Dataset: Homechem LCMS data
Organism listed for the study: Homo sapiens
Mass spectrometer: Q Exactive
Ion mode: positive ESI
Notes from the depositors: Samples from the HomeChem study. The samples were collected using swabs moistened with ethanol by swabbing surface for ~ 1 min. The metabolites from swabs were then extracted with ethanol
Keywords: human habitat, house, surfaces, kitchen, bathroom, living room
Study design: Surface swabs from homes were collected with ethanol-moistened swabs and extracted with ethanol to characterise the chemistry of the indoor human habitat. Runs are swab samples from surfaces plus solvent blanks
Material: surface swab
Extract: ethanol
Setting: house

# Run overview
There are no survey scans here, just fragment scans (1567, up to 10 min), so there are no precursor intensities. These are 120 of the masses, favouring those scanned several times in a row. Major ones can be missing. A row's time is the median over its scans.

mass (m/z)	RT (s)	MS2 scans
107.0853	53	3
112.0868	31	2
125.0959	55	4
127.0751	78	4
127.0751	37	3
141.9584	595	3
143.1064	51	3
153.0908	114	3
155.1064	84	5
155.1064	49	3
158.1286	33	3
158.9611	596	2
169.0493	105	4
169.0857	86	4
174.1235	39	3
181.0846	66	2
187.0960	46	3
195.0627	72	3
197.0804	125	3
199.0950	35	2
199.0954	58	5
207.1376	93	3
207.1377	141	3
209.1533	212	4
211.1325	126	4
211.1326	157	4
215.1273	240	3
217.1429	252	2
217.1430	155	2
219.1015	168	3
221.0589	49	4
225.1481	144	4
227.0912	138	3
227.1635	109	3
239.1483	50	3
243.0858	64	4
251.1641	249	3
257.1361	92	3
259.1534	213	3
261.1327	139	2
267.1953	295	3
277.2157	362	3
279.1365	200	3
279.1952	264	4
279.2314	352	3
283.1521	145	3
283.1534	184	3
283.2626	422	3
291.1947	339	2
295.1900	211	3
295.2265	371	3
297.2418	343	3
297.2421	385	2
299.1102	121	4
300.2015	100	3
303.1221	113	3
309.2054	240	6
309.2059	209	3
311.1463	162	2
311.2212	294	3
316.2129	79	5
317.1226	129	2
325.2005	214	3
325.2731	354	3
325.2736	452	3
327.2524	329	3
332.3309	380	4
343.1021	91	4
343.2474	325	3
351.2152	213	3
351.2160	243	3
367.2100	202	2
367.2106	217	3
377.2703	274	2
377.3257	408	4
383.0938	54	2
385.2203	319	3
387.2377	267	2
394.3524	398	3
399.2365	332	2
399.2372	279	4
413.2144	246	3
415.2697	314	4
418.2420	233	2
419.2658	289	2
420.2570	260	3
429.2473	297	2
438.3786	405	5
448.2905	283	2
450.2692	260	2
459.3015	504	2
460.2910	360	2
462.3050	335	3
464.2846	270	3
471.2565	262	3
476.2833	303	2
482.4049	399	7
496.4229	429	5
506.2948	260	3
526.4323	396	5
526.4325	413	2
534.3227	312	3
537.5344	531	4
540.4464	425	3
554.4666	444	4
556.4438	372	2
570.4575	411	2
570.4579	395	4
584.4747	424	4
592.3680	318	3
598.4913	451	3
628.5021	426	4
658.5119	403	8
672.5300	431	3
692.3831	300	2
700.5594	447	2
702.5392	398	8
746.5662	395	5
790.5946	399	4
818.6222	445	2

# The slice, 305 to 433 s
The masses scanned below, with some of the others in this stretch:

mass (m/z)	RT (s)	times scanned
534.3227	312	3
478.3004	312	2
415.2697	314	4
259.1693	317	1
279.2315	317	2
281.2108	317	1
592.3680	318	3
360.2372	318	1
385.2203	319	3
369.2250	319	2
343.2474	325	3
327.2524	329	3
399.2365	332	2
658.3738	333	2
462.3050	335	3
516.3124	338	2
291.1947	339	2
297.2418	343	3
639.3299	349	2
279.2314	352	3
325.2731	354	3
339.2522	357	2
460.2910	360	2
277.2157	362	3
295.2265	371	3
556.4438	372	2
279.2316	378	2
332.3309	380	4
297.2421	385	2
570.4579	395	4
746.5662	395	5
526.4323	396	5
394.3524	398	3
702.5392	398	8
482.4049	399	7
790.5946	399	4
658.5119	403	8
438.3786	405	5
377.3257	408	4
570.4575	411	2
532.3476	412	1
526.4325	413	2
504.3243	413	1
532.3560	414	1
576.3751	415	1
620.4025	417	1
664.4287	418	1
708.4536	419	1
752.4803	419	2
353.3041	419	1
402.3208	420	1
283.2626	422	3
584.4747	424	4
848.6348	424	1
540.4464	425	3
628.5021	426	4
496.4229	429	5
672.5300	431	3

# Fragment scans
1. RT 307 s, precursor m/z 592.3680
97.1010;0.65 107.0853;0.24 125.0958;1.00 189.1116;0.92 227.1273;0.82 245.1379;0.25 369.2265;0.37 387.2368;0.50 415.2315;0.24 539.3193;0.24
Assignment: Likely formula C29H50O11 ([M+NH4]+, ion C29H54NO11+).
Assigned peaks:
  97.1010 = C7H13+
  107.0853 = C8H11+
  189.1116 = C9H17O4+
  227.1273 = C12H19O4+
  245.1379 = C12H21O5+
  369.2265 = C20H33O6+
  387.2368 = C20H35O7+
  415.2315 = C21H35O8+ (C8H19NO3 lost)
  539.3193 = C29H47O9+ (2 H2O + NH3 lost)

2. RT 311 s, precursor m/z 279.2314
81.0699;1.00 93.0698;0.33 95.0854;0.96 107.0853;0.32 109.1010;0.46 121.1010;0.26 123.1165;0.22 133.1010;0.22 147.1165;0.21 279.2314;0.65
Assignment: Composition C18H31O2+; not identified further. Likely class: Fatty Acyls.
Assigned peaks:
  81.0699 = C6H9+ (C12H22O2 lost)
  93.0698 = C7H9+ (C11H22O2 lost)
  95.0854 = C7H11+ (C11H20O2 lost)
  107.0853 = C8H11+ (C10H20O2 lost)
  109.1010 = C8H13+ (C10H18O2 lost)
  121.1010 = C9H13+ (C9H18O2 lost)
  123.1165 = C9H15+ (C9H16O2 lost)
  133.1010 = C10H13+ (C8H18O2 lost)
  147.1165 = C11H15+ (C7H16O2 lost)
  279.2314 = C18H31O2+ precursor

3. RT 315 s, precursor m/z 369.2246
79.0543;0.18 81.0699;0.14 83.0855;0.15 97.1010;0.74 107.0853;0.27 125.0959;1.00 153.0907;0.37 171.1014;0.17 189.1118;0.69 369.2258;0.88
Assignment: Composition C20H33O6+; not identified further.
Assigned peaks:
  79.0543 = C6H7+
  81.0699 = C6H9+
  83.0855 = C6H11+
  97.1010 = C7H13+
  107.0853 = C8H11+
  153.0907 = C9H13O2+
  171.1014 = C9H15O3+ (C11H18O3 lost)
  189.1118 = C9H17O4+ (C11H16O2 lost)
  369.2258 = C20H33O6+ precursor

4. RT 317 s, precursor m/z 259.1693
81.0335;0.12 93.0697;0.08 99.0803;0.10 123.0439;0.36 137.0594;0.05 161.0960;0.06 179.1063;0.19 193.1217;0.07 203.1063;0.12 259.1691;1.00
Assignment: Ion formula probably C17H23O2+.
Assigned peaks:
  81.0335 = C5H5O+ (C12H18O lost)
  93.0697 = C7H9+ (C10H14O2 lost)
  99.0803 = C6H11O+ (C11H12O lost)
  123.0439 = C7H7O2+ (C10H16 lost)
  137.0594 = C8H9O2+ (C9H14 lost)
  161.0960 = C11H13O+ (C6H10O lost)
  179.1063 = C11H15O2+ (C6H8 lost)
  193.1217 = C12H17O2+ (C5H6 lost)
  203.1063 = C13H15O2+ (C4H8 lost)
  259.1691 = C17H23O2+ precursor

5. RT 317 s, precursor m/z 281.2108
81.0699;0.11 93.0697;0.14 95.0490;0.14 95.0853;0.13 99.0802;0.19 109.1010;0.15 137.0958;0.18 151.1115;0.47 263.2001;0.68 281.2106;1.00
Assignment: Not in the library, but it fragments like FA 18:2;O offset by -16.0313 = -CH4. So [M+H]+ of C17H28O3. Treat the relationship as a lead only.
Assigned peaks:
  81.0699 = C6H9+
  93.0697 = C7H9+ (C10H20O3 lost)
  95.0490 = C6H7O+ (C11H22O2 lost)
  95.0853 = C7H11+ (C10H18O3 lost)
  99.0802 = C6H11O+ (C11H18O2 lost)
  109.1010 = C8H13+ (C9H16O3 lost)
  137.0958 = C9H13O+ (C8H16O2 lost)
  151.1115 = C10H15O+ (C7H14O2 lost)
  263.2001 = C17H27O2+ (H2O lost)
  281.2106 = C17H29O3+ precursor

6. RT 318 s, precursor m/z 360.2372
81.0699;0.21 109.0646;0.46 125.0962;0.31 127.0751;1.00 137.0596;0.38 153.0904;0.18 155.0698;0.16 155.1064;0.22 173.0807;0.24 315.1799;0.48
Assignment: Ion formula probably C18H34NO6+.
Assigned peaks:
  81.0699 = C6H9+
  109.0646 = C7H9O+
  127.0751 = C7H11O2+
  137.0596 = C8H9O2+
  153.0904 = C9H13O2+
  155.0698 = C8H11O3+
  155.1064 = C9H15O2+
  173.0807 = C8H13O4+ (C10H21NO2 lost)
  315.1799 = C16H27O6+ (C2H7N lost)

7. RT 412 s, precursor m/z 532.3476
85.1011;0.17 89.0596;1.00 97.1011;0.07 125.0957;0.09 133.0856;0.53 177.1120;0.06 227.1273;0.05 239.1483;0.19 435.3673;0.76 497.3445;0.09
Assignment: Likely formula C24H50O9S ([M+NH4]+, ion C24H54NO9S+). This scan alone may not settle the call.
Possible structures for C24H50O9S [M+NH4]+ (probability):
  CCCCCCCCCCCCCCOCCOCCOCCOCCOCCOS(=O)(=O)O, p=0.41
  none of these, p=0.59
Assigned peaks:
  85.1011 = C6H13+
  89.0596 = C4H9O2+
  97.1011 = C7H13+
  133.0856 = C6H13O3+
  177.1120 = C8H17O4+
  227.1273 = C12H19O4+
  239.1483 = C10H23O6+
  435.3673 = C24H51O6+ (H3NO3S lost)

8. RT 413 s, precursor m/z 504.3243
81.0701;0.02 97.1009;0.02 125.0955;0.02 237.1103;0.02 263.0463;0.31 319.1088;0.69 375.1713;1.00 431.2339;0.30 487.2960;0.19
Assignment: [M+NH4]+ of C29H43O4P; best candidate, uncertain: CC(C)(C)c1cc2c(c(C(C)(C)C)c1)OP(=O)(O)Oc1c(cc(C(C)(C)C)cc1C(C)(C)C)C2.
Possible structures for C29H43O4P [M+NH4]+ (probability):
  CC(C)(C)c1cc2c(c(C(C)(C)C)c1)OP(=O)(O)Oc1c(cc(C(C)(C)C)cc1C(C)(C)C)C2, p=0.63
  none of these, p=0.37
Assigned peaks:
  263.0463 = C13H12O4P+
  319.1088 = C17H20O4P+ (C12H27N lost)
  375.1713 = C21H28O4P+ (C8H19N lost)
  431.2339 = C25H36O4P+ (C4H11N lost)
  487.2960 = C29H44O4P+ (NH3 lost)

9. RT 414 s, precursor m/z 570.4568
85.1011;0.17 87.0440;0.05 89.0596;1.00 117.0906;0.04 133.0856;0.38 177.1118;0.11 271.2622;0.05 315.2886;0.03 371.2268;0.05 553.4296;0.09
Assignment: Likely formula C29H60O9 ([M+NH4]+, ion C29H64NO9+).
Possible structures for C29H60O9 [M+NH4]+ (probability):
  CCCCCCCCCCCCCOCCOCCOCCOCCOCCOCCOCCOCCO, p=0.24
  CCCCCCCCCCCCOCCOCCOCCOCCOCCOCCOCCOCCOC, p=0.04
  CC(C)CCCCCCCCCCOCCOCCOCCOCCOCCOCCOCCOCCO, p=0.03
  none of these, p=0.69
Assigned peaks:
  85.1011 = C6H13+
  87.0440 = C4H7O2+
  89.0596 = C4H9O2+
  117.0906 = C6H13O2+
  133.0856 = C6H13O3+
  177.1118 = C8H17O4+
  271.2622 = C17H35O2+
  371.2268 = C16H35O9+ (C13H29N lost)
  553.4296 = C29H61O9+ (NH3 lost)

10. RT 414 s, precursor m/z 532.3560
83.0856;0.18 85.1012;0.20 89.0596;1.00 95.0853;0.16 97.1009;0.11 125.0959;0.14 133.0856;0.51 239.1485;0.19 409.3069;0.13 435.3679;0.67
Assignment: Small ions: 133.0856 C6H13O3+, 97.1009 C7H13+, 95.0853 C7H11+, 89.0596 C4H9O2+, 85.1012 C6H13+, 83.0856 C6H11+. Often a marker: 133.0856 (polyethylene glycol unit), 89.0596 (polyethylene glycol unit); isomers are possible. No formula scored well. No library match.

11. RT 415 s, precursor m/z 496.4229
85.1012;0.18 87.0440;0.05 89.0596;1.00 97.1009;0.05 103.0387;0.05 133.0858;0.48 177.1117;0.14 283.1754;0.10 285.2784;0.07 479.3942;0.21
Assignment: Small ions: 133.0858 C6H13O3+, 89.0596 C4H9O2+, 85.1012 C6H13+. Often a marker: 133.0858 (polyethylene glycol unit), 89.0596 (polyethylene glycol unit); isomers are possible. No formula scored well. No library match.

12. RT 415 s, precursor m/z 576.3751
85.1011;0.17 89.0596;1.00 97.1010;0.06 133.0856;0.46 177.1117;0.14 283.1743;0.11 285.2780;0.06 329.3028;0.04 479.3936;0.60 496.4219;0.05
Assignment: Tentatively CCCCCCCCCCCCCCOCCOCCOCCOCCOCCOCCOS(=O)(=O)O or a related isomer (C26H54O10S, [M+NH4]+). Likely class: Organic sulfuric acids and derivatives.
Assigned peaks:
  85.1011 = C6H13+
  89.0596 = C4H9O2+
  97.1010 = C7H13+
  133.0856 = C6H13O3+
  177.1117 = C8H17O4+
  283.1743 = C12H27O7+
  285.2780 = C18H37O2+
  479.3936 = C26H55O7+ (H3NO3S lost)

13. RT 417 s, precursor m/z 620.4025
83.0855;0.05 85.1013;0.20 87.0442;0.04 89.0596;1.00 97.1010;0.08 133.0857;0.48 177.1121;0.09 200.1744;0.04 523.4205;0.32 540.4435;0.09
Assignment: Likely CCCCCCCCCCCCCCOCCOCCOCCOCCOCCOCCOCCOS(=O)(=O)O or a close isomer (C28H58O11S, [M+NH4]+).
Assigned peaks:
  83.0855 = C6H11+
  85.1013 = C6H13+
  87.0442 = C4H7O2+
  89.0596 = C4H9O2+
  97.1010 = C7H13+
  133.0857 = C6H13O3+
  177.1121 = C8H17O4+
  523.4205 = C28H59O8+ (H3NO3S lost)

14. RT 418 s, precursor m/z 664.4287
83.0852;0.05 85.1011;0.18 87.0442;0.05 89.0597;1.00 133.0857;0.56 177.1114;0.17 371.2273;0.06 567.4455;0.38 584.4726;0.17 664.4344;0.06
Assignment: Tentatively CCCCCCCCCCCCCCOCCOCCOCCOCCOCCOCCOCCOCCOS(=O)(=O)O or a related isomer (C30H62O12S, [M+NH4]+). Likely class: Organic sulfuric acids and derivatives.
Assigned peaks:
  83.0852 = C6H11+
  85.1011 = C6H13+
  87.0442 = C4H7O2+
  89.0597 = C4H9O2+
  133.0857 = C6H13O3+
  177.1114 = C8H17O4+
  371.2273 = C16H35O9+
  567.4455 = C30H63O9+ (H3NO3S lost)
  664.4344 = C30H66NO12S+ precursor

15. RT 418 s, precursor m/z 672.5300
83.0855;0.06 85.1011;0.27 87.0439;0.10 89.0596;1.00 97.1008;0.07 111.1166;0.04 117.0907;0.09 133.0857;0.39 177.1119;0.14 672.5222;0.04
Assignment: Small ions: 133.0857 C6H13O3+, 117.0907 C6H13O2+, 97.1008 C7H13+, 89.0596 C4H9O2+, 87.0439 C4H7O2+, 85.1011 C6H13+, 83.0855 C6H11+. Often a marker: 133.0857 (polyethylene glycol unit), 89.0596 (polyethylene glycol unit); isomers are possible. No formula scored well. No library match.

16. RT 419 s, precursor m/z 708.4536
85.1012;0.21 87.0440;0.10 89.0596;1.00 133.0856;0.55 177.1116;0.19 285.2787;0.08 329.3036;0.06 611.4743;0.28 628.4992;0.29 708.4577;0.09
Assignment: Tentatively CCCCCCCCCCCCCCOCCOCCOCCOCCOCCOCCOCCOCCOCCOS(=O)(=O)O or a related isomer (C32H66O13S, [M+NH4]+).
Assigned peaks:
  85.1012 = C6H13+
  87.0440 = C4H7O2+
  89.0596 = C4H9O2+
  133.0856 = C6H13O3+
  177.1116 = C8H17O4+
  285.2787 = C18H37O2+
  329.3036 = C20H41O3+
  611.4743 = C32H67O10+ (H3NO3S lost)
  708.4577 = C32H70NO13S+ precursor

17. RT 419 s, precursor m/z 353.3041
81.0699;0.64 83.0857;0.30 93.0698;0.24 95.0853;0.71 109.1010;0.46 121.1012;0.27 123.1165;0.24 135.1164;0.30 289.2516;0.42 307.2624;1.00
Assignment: A weak lead: FA 20:2;O ethyl ester, C22H40O3, [M+H]+.
Assigned peaks:
  81.0699 = C6H9+
  83.0857 = C6H11+
  93.0698 = C7H9+
  95.0853 = C7H11+
  109.1010 = C8H13+
  121.1012 = C9H13+
  123.1165 = C9H15+
  135.1164 = C10H15+
  289.2516 = C20H33O+
  307.2624 = C20H35O2+ (C2H6O lost)

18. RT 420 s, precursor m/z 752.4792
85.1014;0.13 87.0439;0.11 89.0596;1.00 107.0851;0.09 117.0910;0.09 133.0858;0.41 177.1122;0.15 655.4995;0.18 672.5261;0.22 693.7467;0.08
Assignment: Tentatively CCCCCCCCCCCCCCOCCOCCOCCOCCOCCOCCOCCOCCOCCOCCOS(=O)(=O)O or a related isomer (C34H70O14S, [M+NH4]+).
Assigned peaks:
  85.1014 = C6H13+
  87.0439 = C4H7O2+
  89.0596 = C4H9O2+
  107.0851 = C8H11+
  117.0910 = C6H13O2+
  133.0858 = C6H13O3+
  177.1122 = C8H17O4+
  655.4995 = C34H71O11+ (H3NO3S lost)

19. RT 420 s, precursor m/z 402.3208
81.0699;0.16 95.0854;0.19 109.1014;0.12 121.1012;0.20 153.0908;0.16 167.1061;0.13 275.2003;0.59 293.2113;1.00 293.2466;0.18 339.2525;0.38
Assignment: Likely formula C22H40O5 ([M+NH4]+, ion C22H44NO5+). Much of the strong signal is not assigned to this ion.

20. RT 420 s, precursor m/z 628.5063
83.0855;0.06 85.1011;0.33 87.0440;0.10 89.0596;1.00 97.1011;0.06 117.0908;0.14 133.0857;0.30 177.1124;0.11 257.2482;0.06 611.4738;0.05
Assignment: Small ions: 133.0857 C6H13O3+, 117.0908 C6H13O2+, 97.1011 C7H13+, 89.0596 C4H9O2+, 87.0440 C4H7O2+, 85.1011 C6H13+, 83.0855 C6H11+. Often a marker: 133.0857 (polyethylene glycol unit), 89.0596 (polyethylene glycol unit); isomers are possible. No formula scored well. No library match.

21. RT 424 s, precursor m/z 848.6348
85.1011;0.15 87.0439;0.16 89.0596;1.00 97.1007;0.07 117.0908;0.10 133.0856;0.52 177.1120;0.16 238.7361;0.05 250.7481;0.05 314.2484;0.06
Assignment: Likely formula C42H86O15 ([M+NH4]+, ion C42H90NO15+).
Possible structures for C42H86O15 [M+NH4]+ (probability):
  CCCCCCCCCCCCCCOCCOCCOCCOCCOCCOCCOCCOCCOCCOCCOCCOCCOCCOCCO, p=0.47
  none of these, p=0.53
Assigned peaks:
  85.1011 = C6H13+
  87.0439 = C4H7O2+
  89.0596 = C4H9O2+
  97.1007 = C7H13+
  117.0908 = C6H13O2+
  133.0856 = C6H13O3+
  177.1120 = C8H17O4+
  314.2484 = C21H32NO+

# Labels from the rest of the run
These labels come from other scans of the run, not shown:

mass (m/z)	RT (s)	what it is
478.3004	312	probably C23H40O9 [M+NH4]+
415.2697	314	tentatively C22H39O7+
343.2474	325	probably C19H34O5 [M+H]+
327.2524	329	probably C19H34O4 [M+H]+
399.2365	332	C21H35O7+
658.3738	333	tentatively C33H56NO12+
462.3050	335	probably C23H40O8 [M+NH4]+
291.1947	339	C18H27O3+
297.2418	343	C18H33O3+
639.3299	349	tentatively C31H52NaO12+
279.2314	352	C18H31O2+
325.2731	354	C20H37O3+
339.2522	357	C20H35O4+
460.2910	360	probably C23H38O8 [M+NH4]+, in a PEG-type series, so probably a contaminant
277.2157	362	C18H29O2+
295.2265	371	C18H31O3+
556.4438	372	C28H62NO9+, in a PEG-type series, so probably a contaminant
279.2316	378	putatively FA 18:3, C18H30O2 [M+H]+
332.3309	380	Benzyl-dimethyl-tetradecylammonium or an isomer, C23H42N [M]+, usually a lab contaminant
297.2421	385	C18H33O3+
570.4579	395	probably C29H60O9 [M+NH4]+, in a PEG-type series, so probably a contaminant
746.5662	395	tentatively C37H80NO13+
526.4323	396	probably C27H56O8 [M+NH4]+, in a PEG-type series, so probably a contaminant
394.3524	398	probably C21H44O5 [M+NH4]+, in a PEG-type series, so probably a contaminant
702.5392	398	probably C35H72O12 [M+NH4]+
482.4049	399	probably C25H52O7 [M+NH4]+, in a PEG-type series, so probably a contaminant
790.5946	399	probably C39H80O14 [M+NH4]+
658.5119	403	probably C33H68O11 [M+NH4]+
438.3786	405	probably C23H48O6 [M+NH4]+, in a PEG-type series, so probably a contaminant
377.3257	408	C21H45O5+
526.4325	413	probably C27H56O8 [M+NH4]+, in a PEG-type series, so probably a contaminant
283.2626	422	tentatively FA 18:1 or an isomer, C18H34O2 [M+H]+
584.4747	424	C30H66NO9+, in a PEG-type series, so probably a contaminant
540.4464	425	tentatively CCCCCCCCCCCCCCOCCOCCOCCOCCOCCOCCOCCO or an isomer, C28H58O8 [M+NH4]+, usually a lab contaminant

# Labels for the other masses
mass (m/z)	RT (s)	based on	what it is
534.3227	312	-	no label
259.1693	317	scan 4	tentatively C17H23O2+
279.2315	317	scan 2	C18H31O2+
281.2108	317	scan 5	probably C17H28O3 [M+H]+
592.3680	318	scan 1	probably C29H50O11 [M+NH4]+
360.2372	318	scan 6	tentatively C18H34NO6+
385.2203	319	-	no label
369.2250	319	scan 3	C20H33O6+
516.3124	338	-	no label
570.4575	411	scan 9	probably C29H60O9 [M+NH4]+, in a PEG-type series, so probably a contaminant
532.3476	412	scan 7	probably C24H50O9S [M+NH4]+, in a PEG-type series, so probably a contaminant
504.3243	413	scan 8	tentatively CC(C)(C)c1cc2c(c(C(C)(C)C)c1)OP(=O)(O)Oc1c(cc(C(C)(C)C)cc1C(C)(C)C)C2, C29H43O4P [M+NH4]+, usually a lab contaminant
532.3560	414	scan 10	no label
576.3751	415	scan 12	tentatively CCCCCCCCCCCCCCOCCOCCOCCOCCOCCOCCOS(=O)(=O)O or an isomer, C26H54O10S [M+NH4]+, usually a lab contaminant
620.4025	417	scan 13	likely CCCCCCCCCCCCCCOCCOCCOCCOCCOCCOCCOCCOS(=O)(=O)O or an isomer, C28H58O11S [M+NH4]+, usually a lab contaminant
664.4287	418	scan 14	tentatively CCCCCCCCCCCCCCOCCOCCOCCOCCOCCOCCOCCOCCOS(=O)(=O)O or an isomer, C30H62O12S [M+NH4]+, usually a lab contaminant
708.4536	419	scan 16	tentatively CCCCCCCCCCCCCCOCCOCCOCCOCCOCCOCCOCCOCCOCCOS(=O)(=O)O or an isomer, C32H66O13S [M+NH4]+, usually a lab contaminant
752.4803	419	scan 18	tentatively CCCCCCCCCCCCCCOCCOCCOCCOCCOCCOCCOCCOCCOCCOCCOS(=O)(=O)O or an isomer, C34H70O14S [M+NH4]+, usually a lab contaminant
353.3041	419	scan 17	tentatively FA 20:2;O ethyl ester, C22H40O3 [M+H]+
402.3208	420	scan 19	probably C22H40O5 [M+NH4]+ (the spectrum may be mixed)
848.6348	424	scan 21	probably C42H86O15 [M+NH4]+
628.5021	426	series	likely an ethoxylated polymer, one of a series with steps of C2H4O
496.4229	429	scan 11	no label
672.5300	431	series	likely an ethoxylated polymer, one of a series with steps of C2H4O